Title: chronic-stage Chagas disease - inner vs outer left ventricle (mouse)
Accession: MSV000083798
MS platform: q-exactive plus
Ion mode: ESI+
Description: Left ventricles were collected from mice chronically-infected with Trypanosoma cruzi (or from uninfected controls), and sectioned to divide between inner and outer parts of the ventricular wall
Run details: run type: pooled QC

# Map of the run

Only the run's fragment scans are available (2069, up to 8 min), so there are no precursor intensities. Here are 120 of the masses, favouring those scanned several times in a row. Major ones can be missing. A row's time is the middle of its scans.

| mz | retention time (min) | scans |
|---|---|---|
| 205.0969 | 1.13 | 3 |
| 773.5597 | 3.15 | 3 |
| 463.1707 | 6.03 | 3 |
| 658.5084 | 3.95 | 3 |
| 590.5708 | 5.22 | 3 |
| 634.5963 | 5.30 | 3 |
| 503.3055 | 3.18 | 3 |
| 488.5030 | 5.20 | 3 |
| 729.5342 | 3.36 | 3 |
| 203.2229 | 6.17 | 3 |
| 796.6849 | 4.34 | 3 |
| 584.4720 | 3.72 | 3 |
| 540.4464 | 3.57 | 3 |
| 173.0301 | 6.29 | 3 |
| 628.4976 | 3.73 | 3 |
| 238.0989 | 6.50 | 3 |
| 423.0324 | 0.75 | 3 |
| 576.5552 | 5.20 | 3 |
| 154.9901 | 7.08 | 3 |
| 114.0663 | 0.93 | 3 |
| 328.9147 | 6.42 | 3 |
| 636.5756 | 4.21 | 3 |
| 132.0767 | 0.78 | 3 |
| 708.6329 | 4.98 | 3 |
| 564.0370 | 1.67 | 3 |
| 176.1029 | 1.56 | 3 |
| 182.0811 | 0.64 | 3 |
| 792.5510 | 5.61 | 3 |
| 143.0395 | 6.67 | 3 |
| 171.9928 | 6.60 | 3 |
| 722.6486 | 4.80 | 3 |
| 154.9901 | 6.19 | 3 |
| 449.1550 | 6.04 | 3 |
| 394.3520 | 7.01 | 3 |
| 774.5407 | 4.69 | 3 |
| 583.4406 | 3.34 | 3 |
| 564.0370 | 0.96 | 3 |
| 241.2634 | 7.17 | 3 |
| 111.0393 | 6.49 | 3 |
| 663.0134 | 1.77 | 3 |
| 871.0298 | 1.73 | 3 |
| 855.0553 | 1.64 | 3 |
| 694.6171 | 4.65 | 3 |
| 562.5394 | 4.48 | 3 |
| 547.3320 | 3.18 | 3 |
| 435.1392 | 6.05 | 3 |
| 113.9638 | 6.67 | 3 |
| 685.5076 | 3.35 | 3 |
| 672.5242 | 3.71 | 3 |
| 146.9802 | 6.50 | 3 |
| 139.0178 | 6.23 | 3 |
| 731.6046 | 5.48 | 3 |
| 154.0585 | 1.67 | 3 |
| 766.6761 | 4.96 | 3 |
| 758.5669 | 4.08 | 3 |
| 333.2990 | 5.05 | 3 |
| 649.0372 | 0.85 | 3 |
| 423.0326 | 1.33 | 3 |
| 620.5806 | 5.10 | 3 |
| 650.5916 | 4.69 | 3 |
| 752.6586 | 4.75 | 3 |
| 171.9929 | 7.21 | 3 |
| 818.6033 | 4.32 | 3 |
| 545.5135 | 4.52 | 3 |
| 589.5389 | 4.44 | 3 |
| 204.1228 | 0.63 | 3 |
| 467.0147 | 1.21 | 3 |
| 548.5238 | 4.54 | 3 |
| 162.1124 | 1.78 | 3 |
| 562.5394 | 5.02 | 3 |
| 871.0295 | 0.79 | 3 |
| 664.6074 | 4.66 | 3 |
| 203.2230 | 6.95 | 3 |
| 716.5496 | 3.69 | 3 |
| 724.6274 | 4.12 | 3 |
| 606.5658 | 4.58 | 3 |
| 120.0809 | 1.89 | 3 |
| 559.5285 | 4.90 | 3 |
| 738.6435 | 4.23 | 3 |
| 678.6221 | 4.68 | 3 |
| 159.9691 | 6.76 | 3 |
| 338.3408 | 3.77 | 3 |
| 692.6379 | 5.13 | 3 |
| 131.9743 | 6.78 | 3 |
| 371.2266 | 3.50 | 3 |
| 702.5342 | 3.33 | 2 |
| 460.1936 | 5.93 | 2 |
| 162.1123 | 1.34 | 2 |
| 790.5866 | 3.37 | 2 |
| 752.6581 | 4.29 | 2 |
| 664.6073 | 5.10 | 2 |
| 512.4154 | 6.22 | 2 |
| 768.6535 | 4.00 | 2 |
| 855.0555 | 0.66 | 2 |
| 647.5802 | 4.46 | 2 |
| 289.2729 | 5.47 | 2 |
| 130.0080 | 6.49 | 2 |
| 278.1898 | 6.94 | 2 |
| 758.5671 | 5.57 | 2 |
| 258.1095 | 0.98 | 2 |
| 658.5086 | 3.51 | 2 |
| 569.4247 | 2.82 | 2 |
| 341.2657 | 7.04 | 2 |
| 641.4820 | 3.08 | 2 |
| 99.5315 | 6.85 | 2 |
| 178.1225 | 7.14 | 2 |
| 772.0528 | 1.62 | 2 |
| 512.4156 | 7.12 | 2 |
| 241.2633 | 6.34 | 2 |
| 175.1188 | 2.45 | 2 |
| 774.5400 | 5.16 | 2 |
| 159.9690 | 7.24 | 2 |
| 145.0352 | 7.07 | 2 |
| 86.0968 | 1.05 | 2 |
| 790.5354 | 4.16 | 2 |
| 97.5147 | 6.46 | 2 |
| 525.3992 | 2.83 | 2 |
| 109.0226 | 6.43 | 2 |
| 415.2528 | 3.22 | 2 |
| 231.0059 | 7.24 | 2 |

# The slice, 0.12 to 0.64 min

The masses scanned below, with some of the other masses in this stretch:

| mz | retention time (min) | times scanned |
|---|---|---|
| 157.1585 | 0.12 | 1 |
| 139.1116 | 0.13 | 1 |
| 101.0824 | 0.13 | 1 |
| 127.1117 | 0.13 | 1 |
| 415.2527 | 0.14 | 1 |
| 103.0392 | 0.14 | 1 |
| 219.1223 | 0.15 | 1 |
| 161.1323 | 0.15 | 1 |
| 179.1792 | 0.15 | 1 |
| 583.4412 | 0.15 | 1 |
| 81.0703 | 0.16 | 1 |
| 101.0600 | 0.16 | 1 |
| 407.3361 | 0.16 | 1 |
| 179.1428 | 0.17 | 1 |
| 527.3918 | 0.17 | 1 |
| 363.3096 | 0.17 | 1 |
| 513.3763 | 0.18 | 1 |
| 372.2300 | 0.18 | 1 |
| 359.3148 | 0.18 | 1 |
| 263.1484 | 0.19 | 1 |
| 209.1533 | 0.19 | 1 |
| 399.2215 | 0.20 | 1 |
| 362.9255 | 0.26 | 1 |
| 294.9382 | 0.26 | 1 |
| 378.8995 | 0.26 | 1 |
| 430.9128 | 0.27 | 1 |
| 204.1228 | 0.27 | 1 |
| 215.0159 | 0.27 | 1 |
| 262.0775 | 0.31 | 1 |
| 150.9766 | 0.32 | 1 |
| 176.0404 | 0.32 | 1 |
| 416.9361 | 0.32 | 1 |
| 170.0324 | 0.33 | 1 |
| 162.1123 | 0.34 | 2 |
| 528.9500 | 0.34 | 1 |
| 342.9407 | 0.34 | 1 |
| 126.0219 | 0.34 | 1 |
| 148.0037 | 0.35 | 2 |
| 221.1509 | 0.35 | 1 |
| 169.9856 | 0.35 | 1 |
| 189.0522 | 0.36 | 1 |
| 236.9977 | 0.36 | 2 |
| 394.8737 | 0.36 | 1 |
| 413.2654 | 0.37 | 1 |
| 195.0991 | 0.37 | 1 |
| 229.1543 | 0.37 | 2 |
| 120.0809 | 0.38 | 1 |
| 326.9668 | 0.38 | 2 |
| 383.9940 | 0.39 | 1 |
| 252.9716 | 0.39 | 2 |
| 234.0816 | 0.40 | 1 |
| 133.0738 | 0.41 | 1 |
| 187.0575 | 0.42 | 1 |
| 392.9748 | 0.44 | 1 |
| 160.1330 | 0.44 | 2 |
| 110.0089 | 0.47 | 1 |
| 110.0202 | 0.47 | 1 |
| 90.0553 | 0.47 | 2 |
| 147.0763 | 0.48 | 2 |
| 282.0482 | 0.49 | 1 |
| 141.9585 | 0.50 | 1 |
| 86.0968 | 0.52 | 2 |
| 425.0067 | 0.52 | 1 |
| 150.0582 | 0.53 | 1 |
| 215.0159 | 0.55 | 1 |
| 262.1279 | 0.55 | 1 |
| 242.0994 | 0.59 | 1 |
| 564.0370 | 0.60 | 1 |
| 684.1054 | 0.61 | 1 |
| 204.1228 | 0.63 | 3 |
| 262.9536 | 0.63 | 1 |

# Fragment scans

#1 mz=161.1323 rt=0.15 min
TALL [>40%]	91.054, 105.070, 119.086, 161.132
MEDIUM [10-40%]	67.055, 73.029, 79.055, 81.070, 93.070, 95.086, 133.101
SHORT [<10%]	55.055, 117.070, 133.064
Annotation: Ion formula C12H17+; adduct and structure open.
Peak formulas, by exact mass: 55.055: C4H7+ | 67.055: C5H7+ (C7H10 lost) | 79.055: C6H7+ (C6H10 lost) | 81.070: C6H9+ (C6H8 lost) | 91.054: C7H7+ (C5H10 lost) | 93.070: C7H9+ (C5H8 lost) | 95.086: C7H11+ (C5H6 lost) | 105.070: C8H9+ (C4H8 lost) | 117.070: C9H9+ (C3H8 lost) | 119.086: C9H11+ (C3H6 lost) | 161.132: C12H17+ precursor

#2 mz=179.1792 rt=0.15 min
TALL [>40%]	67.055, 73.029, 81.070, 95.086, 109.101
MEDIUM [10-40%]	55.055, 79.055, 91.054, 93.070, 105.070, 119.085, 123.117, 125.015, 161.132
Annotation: Ion formula C13H23+; adduct and structure open.
Peak formulas, by exact mass: 55.055: C4H7+ | 67.055: C5H7+ | 79.055: C6H7+ | 81.070: C6H9+ (C7H14 lost) | 93.070: C7H9+ (C6H14 lost) | 95.086: C7H11+ (C6H12 lost) | 109.101: C8H13+ (C5H10 lost) | 123.117: C9H15+ (C4H8 lost)

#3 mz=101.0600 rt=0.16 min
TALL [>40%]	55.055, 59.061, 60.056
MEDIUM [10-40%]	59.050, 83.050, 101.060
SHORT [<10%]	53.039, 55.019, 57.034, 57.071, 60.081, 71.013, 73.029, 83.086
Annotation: Ion C5H9O2+, likely [M+H]+ of C5H8O2; structure open.
Peak formulas, by exact mass: 53.039: C4H5+ (CH4O2 lost) | 55.019: C3H3O+ (C2H6O lost) | 55.055: C4H7+ (CH2O2 lost) | 57.034: C3H5O+ (C2H4O lost) | 59.050: C3H7O+ (C2H2O lost) | 73.029: C3H5O2+ (C2H4 lost) | 83.050: C5H7O+ (H2O lost) | 101.060: C5H9O2+ precursor
Chance of each structure for C5H8O2 [M+H]+: 5-valerolactone, O=C1CCCCO1 (46%) | pent-2-enoic acid, CCC=CC(=O)O (9%) | 4-ethyloxetan-2-one, CCC1CC(=O)O1 (5%) | not listed (40%)

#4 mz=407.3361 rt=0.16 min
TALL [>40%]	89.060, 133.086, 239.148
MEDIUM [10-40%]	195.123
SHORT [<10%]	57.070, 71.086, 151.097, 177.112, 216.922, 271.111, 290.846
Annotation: [M+H]+ of Laureth-5 (C22H46O6); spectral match. CCCCCCCCCCCCOCCOCCOCCOCCOCCO Branching and double-bond position are not determined by this spectrum. Class: Organic oxygen compounds / Organooxygen compounds.
Peak formulas, by exact mass: 57.070: C4H9+ | 71.086: C5H11+ | 151.097: C6H15O4+ | 195.123: C8H19O5+ | 239.148: C10H23O6+

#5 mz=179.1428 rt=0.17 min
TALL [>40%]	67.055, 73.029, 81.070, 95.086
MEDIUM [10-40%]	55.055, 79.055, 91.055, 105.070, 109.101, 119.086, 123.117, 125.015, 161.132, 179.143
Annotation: Ion formula C12H19O+; adduct and structure open. May be an in-source fragment.
Peak formulas, by exact mass: 55.055: C4H7+ | 67.055: C5H7+ | 79.055: C6H7+ | 81.070: C6H9+ (C6H10O lost) | 91.055: C7H7+ (C5H12O lost) | 95.086: C7H11+ (C5H8O lost) | 105.070: C8H9+ (C4H10O lost) | 109.101: C8H13+ (C4H6O lost) | 119.086: C9H11+ (C3H8O lost) | 123.117: C9H15+ (C3H4O lost) | 161.132: C12H17+ (H2O lost) | 179.143: C12H19O+ precursor

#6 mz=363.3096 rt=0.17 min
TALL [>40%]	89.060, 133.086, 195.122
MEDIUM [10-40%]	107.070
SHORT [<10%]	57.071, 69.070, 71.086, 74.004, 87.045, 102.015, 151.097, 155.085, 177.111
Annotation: Ion C20H43O5+, likely [M+H]+ of C20H42O5; structure open. Likely class: Organooxygen compounds.
Peak formulas, by exact mass: 107.070: C4H11O3+ | 151.097: C6H15O4+ | 195.122: C8H19O5+

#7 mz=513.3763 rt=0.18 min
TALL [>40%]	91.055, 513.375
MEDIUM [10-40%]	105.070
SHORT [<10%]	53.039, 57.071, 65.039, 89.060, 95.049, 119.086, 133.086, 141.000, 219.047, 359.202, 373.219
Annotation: Tentative composition C33H53O2S+.
Peak formulas, by exact mass: 57.071: C4H9+ | 91.055: C7H7+ | 95.049: C6H7O+ | 105.070: C8H9+ | 141.000: C6H5O2S+ | 513.375: C33H53O2S+ precursor
Chance of each structure for C33H52O2S [M+H]+: CCCCCCCCCCCc1ccc(S(=O)(=O)c2ccc(CCCCCCCCCC)cc2)cc1 (in silico) (19%) | not listed (81%)

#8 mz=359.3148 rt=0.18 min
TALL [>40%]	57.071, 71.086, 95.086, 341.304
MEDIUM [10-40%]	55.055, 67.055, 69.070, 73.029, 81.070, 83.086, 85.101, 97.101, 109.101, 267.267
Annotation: Ion C21H43O4+, likely [M+H]+ of C21H42O4; structure open. Likely class: Glycerolipids.
Peak formulas, by exact mass: 55.055: C4H7+ | 57.071: C4H9+ | 67.055: C5H7+ | 69.070: C5H9+ | 71.086: C5H11+ | 73.029: C3H5O2+ | 81.070: C6H9+ | 83.086: C6H11+ | 85.101: C6H13+ | 95.086: C7H11+ | 97.101: C7H13+ | 109.101: C8H13+ | 341.304: C21H41O3+ (H2O lost)

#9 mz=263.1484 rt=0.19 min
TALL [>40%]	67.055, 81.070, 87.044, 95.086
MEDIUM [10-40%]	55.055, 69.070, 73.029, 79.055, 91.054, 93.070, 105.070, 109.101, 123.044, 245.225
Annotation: Tentative composition C12H23O6+.
Peak formulas, by exact mass: 55.055: C4H7+ | 67.055: C5H7+ | 69.070: C5H9+ | 73.029: C3H5O2+ | 79.055: C6H7+ | 81.070: C6H9+ | 87.044: C4H7O2+ | 91.054: C7H7+ | 93.070: C7H9+ | 95.086: C7H11+ | 105.070: C8H9+ | 109.101: C8H13+ | 123.044: C7H7O2+

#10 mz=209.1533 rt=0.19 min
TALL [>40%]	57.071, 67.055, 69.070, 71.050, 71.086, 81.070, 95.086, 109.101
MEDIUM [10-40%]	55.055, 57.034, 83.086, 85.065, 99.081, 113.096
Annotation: Precursor ion composition C13H21O2+; no structure assigned.
Peak formulas, by exact mass: 55.055: C4H7+ | 57.034: C3H5O+ | 57.071: C4H9+ | 67.055: C5H7+ | 69.070: C5H9+ | 71.050: C4H7O+ | 71.086: C5H11+ | 81.070: C6H9+ | 83.086: C6H11+ | 85.065: C5H9O+ | 95.086: C7H11+ | 99.081: C6H11O+ | 109.101: C8H13+ | 113.096: C7H13O+ (C6H8O lost)

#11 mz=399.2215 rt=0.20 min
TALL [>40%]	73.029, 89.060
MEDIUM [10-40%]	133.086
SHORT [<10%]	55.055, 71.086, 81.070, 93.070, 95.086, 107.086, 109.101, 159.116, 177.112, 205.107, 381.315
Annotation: Ion C17H35O10+, likely [M+H]+ of C17H34O10; structure open.
Peak formulas, by exact mass: 71.086: C5H11+ | 73.029: C3H5O2+ | 81.070: C6H9+ | 89.060: C4H9O2+ | 95.086: C7H11+
Chance of each structure for C17H34O10 [M+H]+: O=COCCOCCOCCOCCOCCOCCOCCOCCO (in silico) (17%) | O=C(O)CCOCCOCCOCCOCCOCCOCCOCCO (15%) | not listed (68%)

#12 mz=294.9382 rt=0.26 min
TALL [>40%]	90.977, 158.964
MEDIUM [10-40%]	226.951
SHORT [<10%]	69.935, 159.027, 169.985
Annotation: Likely salt cluster ion.

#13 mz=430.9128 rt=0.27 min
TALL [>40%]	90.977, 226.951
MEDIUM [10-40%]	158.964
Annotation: Likely salt cluster ion.

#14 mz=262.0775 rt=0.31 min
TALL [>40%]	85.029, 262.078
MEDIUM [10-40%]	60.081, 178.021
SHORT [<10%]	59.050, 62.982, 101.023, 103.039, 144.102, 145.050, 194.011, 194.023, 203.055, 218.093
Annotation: By mass alone: 60.081 C3H10N+.

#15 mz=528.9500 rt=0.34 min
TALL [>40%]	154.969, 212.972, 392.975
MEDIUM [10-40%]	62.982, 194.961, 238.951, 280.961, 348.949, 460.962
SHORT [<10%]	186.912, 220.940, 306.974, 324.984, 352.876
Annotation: Likely inorganic or metal-containing ion.

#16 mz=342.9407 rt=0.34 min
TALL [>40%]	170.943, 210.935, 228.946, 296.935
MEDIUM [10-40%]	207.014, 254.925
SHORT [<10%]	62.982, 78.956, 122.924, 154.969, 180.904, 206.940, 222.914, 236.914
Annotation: Likely inorganic or metal-containing ion.

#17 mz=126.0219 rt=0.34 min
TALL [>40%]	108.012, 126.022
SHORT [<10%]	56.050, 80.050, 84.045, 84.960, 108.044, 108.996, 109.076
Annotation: [M+H]+ of C2H7NO3S: Taurine, NCCS(=O)(=O)O. Likely class: Organic sulfonic acids and derivatives.
Peak formulas, by exact mass: 108.012: C2H6NO2S+ (H2O lost) | 108.996: C2H5O3S+ (NH3 lost) | 126.022: C2H8NO3S+ precursor
Chance of each structure for C2H7NO3S [M+H]+: Taurine, NCCS(=O)(=O)O (96%) | not listed (4%)

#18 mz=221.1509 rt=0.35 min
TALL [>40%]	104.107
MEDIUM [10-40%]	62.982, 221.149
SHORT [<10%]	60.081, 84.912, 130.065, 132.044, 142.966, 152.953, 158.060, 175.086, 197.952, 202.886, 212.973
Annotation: Ion formula C12H22NaO2+; adduct and structure open. This ion alone may not settle the call. Much of the strong signal is not assigned to this ion.

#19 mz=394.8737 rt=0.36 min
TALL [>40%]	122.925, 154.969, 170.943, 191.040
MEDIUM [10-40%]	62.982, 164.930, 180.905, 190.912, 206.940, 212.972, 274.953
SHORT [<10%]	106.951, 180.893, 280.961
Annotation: Likely inorganic or metal-containing ion.

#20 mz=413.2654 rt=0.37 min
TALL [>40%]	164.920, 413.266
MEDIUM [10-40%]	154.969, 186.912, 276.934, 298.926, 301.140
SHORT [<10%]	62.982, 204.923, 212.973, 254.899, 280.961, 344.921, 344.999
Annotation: Tentative composition C24H38NaO4+. A better scan would help confirm this.

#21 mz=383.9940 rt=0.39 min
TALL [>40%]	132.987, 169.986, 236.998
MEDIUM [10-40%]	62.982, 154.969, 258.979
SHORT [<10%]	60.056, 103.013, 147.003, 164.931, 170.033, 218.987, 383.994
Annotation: Likely inorganic or metal-containing ion.

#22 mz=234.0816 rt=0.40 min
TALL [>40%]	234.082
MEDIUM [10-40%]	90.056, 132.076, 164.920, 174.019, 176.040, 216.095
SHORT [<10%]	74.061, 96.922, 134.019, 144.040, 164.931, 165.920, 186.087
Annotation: By mass alone: 90.056 C3H8NO2+, 74.061 C3H8NO+.

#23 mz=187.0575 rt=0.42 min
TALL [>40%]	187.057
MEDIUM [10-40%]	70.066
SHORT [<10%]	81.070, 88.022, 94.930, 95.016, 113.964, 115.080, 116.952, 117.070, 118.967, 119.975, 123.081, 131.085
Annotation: Likely inorganic or metal-containing ion. A better scan would help confirm this.

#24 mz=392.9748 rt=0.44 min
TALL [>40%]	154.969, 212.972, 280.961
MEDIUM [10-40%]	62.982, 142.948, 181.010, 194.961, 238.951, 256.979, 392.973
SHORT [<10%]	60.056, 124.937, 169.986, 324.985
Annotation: Likely inorganic or metal-containing ion.

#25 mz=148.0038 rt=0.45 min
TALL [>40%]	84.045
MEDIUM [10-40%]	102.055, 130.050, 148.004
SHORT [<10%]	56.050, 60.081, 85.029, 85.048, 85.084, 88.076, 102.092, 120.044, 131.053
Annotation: Comes out with scan 17, and the two masses fit one molecule, C2H7NO3S, as [M+H]+ there and [M+Na]+ here. The ion is then C2H7NNaO3S+.

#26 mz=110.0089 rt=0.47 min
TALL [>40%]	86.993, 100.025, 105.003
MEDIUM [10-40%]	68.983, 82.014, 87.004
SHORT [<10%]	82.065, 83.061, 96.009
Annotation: Likely magnesium adduct ion: MgC3H4NO2+.

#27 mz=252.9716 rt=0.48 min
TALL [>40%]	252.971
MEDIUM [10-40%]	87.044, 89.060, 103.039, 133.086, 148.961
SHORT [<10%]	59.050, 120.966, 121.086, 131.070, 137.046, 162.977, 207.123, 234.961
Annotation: Ion C4H7NaO9P+, likely [M+Na]+ of C4H7O9P; structure open. A better scan would help confirm this.
Peak formulas, by exact mass: 148.961: CH3NaO5P+ | 162.977: C2H5NaO5P+ (C2H2O4 lost) | 234.961: C4H5NaO8P+ (H2O lost) | 252.971: C4H7NaO9P+ precursor

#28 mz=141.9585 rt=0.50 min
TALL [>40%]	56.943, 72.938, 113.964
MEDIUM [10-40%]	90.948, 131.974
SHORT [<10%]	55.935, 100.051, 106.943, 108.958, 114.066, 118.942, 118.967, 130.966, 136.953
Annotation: Likely inorganic or metal-containing ion.

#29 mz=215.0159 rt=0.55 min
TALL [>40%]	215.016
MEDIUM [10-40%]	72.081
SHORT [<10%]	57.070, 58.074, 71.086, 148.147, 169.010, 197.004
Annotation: Tentative composition C6H8NaO7+. A better scan would help confirm this.

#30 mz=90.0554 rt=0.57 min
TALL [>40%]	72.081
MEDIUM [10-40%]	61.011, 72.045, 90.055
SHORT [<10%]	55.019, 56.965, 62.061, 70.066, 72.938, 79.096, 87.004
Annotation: Ion formula C3H8NO2+; adduct and structure open.

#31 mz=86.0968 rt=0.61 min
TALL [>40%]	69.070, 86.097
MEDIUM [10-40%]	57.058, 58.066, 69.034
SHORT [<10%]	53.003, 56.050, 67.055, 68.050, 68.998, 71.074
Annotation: Ion C5H12N+, likely [M+H]+ of C5H11N; structure open.
Peak formulas, by exact mass: 56.050: C3H6N+ (C2H6 lost) | 58.066: C3H8N+ (C2H4 lost) | 69.070: C5H9+ (NH3 lost) | 86.097: C5H12N+ precursor
Chance of each structure for C5H11N [M+H]+: pentan-2-imine, CCCC(C)=N (15%) | Piperidine, C1CCNCC1 (10%) | not listed (75%)

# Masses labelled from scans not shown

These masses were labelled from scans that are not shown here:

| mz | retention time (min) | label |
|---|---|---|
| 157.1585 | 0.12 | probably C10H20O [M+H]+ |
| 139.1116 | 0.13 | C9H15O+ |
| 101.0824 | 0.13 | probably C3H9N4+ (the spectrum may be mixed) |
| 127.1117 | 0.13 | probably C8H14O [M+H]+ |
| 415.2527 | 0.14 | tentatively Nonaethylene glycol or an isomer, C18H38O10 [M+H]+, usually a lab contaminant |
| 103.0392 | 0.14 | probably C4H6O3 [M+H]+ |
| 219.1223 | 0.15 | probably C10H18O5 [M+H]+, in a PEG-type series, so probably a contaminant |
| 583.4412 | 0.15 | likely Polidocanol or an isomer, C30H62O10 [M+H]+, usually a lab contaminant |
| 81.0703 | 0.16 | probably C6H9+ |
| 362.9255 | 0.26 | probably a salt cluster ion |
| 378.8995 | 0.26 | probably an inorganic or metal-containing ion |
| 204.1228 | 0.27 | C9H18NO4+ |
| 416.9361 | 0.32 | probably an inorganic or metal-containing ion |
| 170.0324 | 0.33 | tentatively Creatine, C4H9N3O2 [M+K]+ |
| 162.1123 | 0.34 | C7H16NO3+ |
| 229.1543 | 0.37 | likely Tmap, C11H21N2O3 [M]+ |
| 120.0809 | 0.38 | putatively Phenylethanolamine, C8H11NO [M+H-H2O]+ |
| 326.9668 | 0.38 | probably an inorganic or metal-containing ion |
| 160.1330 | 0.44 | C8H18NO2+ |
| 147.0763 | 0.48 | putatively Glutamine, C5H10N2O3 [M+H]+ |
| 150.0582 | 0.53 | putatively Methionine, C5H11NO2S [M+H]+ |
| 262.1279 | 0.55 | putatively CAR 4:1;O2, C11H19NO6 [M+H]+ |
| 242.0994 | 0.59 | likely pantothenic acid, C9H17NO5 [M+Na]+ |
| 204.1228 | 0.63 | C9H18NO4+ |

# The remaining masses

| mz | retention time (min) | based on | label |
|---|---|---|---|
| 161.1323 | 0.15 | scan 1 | C12H17+ |
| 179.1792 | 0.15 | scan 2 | C13H23+ |
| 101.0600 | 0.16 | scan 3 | probably C5H8O2 [M+H]+ |
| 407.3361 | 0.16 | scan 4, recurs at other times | putatively Laureth-5 or an isomer, C22H46O6 [M+H]+, usually a lab contaminant (perhaps background, or a peak's tail) |
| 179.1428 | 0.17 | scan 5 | C12H19O+ |
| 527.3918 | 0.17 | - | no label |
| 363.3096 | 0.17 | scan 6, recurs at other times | probably C20H42O5 [M+H]+ (perhaps background, or a peak's tail) |
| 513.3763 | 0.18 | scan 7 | tentatively C33H53O2S+ |
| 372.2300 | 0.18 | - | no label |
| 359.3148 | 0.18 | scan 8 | probably C21H42O4 [M+H]+ |
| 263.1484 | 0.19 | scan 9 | tentatively C12H23O6+, in a PEG-type series, so probably a contaminant |
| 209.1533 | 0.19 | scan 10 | C13H21O2+ |
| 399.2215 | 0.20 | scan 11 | probably C17H34O10 [M+H]+, in a PEG-type series, so probably a contaminant |
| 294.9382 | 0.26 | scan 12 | probably a salt cluster ion |
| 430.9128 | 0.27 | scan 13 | probably a salt cluster ion |
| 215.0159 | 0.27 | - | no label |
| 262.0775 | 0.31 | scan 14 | no label |
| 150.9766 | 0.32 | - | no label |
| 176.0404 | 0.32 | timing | probably [M+2Na-H]+ of the molecule that gives 170.0324 (tentatively Creatine) |
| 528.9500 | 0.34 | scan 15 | probably an inorganic or metal-containing ion |
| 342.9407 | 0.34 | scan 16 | probably an inorganic or metal-containing ion |
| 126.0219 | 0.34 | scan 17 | Taurine, C2H7NO3S [M+H]+ |
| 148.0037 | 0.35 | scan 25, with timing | probably [M+Na]+ of the molecule that gives 126.0219 (Taurine) |
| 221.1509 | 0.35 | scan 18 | probably C12H22NaO2+ (the spectrum may be mixed) |
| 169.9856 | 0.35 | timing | probably [M+2Na-H]+ of the molecule that gives 126.0219 (Taurine) |
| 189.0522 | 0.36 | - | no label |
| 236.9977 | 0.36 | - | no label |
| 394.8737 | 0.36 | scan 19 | probably an inorganic or metal-containing ion |
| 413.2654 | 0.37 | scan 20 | tentatively C24H38NaO4+ |
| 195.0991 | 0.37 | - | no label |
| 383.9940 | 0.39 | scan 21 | probably an inorganic or metal-containing ion |
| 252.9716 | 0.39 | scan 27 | probably C4H7O9P [M+Na]+ |
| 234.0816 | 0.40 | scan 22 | no label |
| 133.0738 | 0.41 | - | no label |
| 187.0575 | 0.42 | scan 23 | probably an inorganic or metal-containing ion |
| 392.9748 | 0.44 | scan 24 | probably an inorganic or metal-containing ion |
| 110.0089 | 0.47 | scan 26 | probably a magnesium adduct ion |
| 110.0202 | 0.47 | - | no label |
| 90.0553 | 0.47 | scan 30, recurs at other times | probably C3H8NO2+ (perhaps background, or a peak's tail) |
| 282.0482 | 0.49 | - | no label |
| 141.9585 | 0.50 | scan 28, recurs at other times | probably an inorganic or metal-containing ion (perhaps background, or a peak's tail) |
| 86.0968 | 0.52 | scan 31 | probably C5H11N [M+H]+ |
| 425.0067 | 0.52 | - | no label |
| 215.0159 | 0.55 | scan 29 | tentatively C6H8NaO7+ |
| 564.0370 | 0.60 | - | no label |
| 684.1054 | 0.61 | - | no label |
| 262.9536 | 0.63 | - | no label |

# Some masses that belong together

- At 0.33 min, 2 masses probably come from one molecule, tentatively Creatine (C4H9N3O2): 170.0324 [M+K]+ and 176.0404 [M+2Na-H]+.
- At 0.34 min, 3 masses probably come from one molecule, Taurine (C2H7NO3S): 126.0219 [M+H]+, 148.0037 [M+Na]+ and 169.9856 [M+2Na-H]+.